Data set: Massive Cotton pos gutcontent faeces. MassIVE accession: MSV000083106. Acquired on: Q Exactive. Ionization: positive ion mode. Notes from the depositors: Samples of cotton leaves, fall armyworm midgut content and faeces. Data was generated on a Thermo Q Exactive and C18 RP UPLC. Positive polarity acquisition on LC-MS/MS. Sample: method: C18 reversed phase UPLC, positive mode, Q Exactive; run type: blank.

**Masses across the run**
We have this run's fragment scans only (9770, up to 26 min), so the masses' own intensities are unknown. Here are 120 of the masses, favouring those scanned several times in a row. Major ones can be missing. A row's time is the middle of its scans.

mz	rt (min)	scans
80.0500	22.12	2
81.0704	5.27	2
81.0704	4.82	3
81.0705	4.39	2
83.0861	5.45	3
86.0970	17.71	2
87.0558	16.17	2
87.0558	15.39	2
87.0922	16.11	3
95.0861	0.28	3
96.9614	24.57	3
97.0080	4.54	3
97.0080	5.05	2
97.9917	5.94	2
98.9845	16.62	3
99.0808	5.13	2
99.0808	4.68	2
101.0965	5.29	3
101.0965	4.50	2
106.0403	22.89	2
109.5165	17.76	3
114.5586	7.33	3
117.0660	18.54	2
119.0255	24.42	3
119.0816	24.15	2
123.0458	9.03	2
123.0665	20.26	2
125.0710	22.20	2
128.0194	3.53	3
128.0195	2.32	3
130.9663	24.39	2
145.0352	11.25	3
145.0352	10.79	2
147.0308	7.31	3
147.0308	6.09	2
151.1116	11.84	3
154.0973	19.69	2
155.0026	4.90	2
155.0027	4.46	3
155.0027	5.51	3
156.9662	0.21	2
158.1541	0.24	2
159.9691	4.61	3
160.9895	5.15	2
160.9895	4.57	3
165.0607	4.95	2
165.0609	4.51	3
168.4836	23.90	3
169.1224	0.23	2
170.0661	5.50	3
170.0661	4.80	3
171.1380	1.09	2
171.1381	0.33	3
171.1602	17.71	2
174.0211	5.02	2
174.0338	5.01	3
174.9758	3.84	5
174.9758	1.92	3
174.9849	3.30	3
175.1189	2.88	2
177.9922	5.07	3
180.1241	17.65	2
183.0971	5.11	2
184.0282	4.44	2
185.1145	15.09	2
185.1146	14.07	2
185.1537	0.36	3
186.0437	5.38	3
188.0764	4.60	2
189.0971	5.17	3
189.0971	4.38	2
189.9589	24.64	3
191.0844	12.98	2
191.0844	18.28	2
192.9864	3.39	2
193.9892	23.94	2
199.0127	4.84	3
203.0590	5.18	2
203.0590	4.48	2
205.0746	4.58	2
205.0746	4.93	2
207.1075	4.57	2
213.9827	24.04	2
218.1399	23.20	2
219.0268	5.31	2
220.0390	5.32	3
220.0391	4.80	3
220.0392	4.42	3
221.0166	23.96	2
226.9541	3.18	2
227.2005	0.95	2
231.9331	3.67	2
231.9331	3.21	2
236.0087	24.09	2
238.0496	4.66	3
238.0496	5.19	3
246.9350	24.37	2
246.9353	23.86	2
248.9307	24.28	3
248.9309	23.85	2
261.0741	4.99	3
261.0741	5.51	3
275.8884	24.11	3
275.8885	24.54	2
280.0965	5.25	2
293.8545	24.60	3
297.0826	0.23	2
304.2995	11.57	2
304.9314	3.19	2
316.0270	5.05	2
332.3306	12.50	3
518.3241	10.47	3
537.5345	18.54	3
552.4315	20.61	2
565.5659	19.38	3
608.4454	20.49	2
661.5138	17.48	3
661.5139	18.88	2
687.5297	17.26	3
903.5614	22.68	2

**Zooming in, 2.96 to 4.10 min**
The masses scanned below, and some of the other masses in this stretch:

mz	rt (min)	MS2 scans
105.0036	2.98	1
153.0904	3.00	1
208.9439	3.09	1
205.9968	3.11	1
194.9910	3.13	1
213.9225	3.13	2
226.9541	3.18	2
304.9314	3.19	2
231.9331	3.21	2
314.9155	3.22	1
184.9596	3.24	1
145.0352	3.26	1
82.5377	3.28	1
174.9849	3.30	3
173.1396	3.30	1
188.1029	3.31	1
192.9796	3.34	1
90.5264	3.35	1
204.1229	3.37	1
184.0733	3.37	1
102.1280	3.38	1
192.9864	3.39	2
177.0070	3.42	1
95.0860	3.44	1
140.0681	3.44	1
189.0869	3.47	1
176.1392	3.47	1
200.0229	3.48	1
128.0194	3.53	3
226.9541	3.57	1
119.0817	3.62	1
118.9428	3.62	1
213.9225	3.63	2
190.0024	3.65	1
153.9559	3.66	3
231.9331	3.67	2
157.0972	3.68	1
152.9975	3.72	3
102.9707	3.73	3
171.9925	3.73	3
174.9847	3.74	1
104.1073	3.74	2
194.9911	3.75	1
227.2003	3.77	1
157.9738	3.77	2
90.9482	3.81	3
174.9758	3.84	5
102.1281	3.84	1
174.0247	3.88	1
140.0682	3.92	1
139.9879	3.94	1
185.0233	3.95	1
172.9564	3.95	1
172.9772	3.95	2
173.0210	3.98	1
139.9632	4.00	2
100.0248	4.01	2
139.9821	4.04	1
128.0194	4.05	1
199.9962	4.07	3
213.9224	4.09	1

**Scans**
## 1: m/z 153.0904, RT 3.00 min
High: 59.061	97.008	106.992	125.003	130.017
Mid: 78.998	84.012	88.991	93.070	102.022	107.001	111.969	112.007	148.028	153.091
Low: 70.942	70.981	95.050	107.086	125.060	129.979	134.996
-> Tentative composition C9H13O2+. Some main peaks are unassigned, so the spectrum may be mixed.

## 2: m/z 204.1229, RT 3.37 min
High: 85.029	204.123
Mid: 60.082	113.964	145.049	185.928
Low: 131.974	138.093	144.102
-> The ion is C9H18NO4+. Likely class: Carboxylic acids and derivatives.
Assigned peaks:
  60.082 C3H10N+
  85.029 C4H5O2+
  144.102 C7H14NO2+
  145.049 C6H9O4+
  204.123 C9H18NO4+ (precursor)

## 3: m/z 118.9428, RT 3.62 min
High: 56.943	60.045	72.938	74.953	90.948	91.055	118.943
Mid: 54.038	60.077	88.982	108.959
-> Reads as iron adduct ion (FeCH3O3+).

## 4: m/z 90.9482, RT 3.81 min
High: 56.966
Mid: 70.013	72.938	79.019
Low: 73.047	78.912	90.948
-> Precursor loses H2O to 72.938. No formula scored well. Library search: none.

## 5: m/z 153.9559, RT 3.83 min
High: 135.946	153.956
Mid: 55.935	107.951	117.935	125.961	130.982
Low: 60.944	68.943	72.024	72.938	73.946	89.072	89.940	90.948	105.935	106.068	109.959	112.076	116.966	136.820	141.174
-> Likely inorganic or metal-containing ion.

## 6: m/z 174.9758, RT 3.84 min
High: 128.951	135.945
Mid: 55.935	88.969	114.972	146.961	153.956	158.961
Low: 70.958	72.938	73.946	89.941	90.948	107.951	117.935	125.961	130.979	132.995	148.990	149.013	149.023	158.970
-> Likely inorganic or metal-containing ion.

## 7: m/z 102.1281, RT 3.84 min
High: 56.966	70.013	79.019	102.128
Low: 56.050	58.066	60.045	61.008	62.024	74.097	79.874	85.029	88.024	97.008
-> Tentative composition C6H16N+. This spectrum alone may not be enough to confirm it. Some main peaks are unassigned, so the spectrum may be mixed.

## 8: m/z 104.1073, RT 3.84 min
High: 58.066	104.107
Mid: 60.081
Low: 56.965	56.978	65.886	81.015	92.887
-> Tentatively Choline, C[N+](C)(C)CCO or a related isomer (C5H14NO, [M]+).
Candidates for C5H14NO [M]+, with the chance of each:
  Choline, C[N+](C)(C)CCO (45%)
  something else (55%)
Assigned peaks:
  58.066 C3H8N+
  60.081 C3H10N+
  104.107 C5H14NO+ (precursor)

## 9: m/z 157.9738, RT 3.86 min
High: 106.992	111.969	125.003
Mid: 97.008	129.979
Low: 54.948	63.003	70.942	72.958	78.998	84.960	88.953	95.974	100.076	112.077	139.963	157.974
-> Precursor loses CO to 129.979, CH2O2 to 111.969. No formula scored well. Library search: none.

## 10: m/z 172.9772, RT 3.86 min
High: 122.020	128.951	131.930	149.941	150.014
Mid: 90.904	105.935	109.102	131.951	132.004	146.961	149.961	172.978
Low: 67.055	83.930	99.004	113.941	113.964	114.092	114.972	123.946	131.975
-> Likely inorganic or metal-containing ion.

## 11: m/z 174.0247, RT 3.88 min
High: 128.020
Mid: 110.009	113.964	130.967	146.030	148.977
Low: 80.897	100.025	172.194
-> Precursor loses CO to 146.030, CH2O2 to 128.020, CH2O2 + H2O to 110.009. No formula scored well. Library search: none.

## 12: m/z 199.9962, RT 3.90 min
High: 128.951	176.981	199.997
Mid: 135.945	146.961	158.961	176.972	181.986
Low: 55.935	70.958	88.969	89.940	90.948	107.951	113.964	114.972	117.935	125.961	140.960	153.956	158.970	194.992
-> Likely inorganic or metal-containing ion.

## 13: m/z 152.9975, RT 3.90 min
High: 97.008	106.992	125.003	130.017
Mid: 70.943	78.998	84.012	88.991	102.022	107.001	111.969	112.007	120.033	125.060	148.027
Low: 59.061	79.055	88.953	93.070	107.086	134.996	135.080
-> Reads as aluminium adduct ion (AlC3H5NO3Na+).

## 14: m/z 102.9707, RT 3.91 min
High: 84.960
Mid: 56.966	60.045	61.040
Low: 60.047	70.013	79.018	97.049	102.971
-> Reads as calcium adduct ion (CaC2H2NNa+).

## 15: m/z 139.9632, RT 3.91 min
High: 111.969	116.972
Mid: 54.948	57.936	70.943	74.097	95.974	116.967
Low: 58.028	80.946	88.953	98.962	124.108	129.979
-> Likely inorganic or metal-containing ion.

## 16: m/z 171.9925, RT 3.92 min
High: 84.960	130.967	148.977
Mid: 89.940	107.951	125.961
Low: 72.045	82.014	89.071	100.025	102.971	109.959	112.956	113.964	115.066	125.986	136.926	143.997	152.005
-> Likely inorganic or metal-containing ion.

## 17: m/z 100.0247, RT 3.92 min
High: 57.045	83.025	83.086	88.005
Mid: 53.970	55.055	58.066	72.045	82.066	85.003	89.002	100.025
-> No formula scored well. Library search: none.

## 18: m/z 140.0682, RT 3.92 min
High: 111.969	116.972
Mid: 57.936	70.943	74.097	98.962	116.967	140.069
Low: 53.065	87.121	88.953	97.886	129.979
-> Likely inorganic or metal-containing ion.

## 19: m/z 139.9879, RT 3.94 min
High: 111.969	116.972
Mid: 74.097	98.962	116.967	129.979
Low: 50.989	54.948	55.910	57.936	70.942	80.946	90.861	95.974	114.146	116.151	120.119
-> Likely inorganic or metal-containing ion.

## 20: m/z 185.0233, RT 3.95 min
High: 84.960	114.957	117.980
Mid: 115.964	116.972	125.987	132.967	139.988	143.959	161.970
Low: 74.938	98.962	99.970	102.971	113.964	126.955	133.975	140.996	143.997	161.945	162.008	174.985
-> Likely inorganic or metal-containing ion.

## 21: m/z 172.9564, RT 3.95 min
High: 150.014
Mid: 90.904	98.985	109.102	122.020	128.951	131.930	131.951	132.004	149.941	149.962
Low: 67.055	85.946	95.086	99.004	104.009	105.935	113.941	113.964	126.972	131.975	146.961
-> Likely inorganic or metal-containing ion.

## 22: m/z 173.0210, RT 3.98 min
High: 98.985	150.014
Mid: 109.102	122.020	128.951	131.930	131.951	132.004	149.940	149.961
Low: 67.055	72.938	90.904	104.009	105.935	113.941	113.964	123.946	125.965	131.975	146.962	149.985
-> Tentative composition C3H10O6P+. Some main peaks are unassigned, so the spectrum may be mixed.

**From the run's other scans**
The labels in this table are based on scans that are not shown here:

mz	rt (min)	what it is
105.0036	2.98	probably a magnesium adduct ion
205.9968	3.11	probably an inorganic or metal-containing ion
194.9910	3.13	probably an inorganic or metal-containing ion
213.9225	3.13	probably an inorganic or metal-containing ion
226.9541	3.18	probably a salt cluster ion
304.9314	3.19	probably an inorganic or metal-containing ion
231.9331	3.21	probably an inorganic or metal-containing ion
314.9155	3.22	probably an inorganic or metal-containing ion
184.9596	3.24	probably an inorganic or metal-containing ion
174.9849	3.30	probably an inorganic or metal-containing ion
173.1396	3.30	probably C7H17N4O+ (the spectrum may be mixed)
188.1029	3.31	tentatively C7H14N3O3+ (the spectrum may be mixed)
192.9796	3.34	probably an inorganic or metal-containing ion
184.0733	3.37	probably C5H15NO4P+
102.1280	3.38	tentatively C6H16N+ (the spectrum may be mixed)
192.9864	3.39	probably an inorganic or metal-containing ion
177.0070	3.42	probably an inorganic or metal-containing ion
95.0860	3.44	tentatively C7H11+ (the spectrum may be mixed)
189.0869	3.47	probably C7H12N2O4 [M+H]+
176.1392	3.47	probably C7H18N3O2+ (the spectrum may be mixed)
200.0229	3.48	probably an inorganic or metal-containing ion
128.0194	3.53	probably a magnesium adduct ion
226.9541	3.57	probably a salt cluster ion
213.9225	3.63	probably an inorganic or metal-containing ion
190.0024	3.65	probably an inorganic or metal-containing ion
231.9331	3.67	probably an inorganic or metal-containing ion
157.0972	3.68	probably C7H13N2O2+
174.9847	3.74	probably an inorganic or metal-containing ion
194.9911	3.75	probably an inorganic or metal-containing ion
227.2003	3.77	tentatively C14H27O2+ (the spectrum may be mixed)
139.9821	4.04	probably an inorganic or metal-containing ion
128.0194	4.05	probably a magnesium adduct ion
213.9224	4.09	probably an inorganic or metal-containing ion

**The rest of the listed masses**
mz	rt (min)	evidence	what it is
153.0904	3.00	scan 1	tentatively C9H13O2+ (the spectrum may be mixed)
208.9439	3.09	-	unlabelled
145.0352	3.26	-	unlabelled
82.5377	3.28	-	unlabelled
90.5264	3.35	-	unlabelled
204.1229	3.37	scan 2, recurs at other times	C9H18NO4+ (perhaps background, or a peak's tail)
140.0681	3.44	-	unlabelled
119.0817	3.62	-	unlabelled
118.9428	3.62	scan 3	probably an iron adduct ion
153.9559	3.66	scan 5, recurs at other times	probably an inorganic or metal-containing ion (perhaps background, or a peak's tail)
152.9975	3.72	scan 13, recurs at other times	probably an aluminium adduct ion (perhaps background, or a peak's tail)
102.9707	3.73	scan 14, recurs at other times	probably a calcium adduct ion (perhaps background, or a peak's tail)
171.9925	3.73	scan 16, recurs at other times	probably an inorganic or metal-containing ion (perhaps background, or a peak's tail)
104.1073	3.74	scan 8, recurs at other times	tentatively Choline or an isomer, C5H14NO [M]+ (perhaps background, or a peak's tail)
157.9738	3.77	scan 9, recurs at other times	unlabelled (perhaps background, or a peak's tail)
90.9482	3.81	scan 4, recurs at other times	unlabelled (perhaps background, or a peak's tail)
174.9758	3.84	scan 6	probably an inorganic or metal-containing ion
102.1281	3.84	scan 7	tentatively C6H16N+ (the spectrum may be mixed)
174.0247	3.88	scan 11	unlabelled
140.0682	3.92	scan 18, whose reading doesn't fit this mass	unlabelled
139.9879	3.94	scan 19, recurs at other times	probably an inorganic or metal-containing ion (perhaps background, or a peak's tail)
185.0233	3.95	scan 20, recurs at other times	probably an inorganic or metal-containing ion (perhaps background, or a peak's tail)
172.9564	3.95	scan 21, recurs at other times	probably an inorganic or metal-containing ion (perhaps background, or a peak's tail)
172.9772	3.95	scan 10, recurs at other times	probably an inorganic or metal-containing ion (perhaps background, or a peak's tail)
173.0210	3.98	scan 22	tentatively C3H10O6P+ (the spectrum may be mixed)
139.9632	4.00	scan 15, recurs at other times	probably an inorganic or metal-containing ion (perhaps background, or a peak's tail)
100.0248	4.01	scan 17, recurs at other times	unlabelled (perhaps background, or a peak's tail)
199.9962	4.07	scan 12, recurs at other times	probably an inorganic or metal-containing ion (perhaps background, or a peak's tail)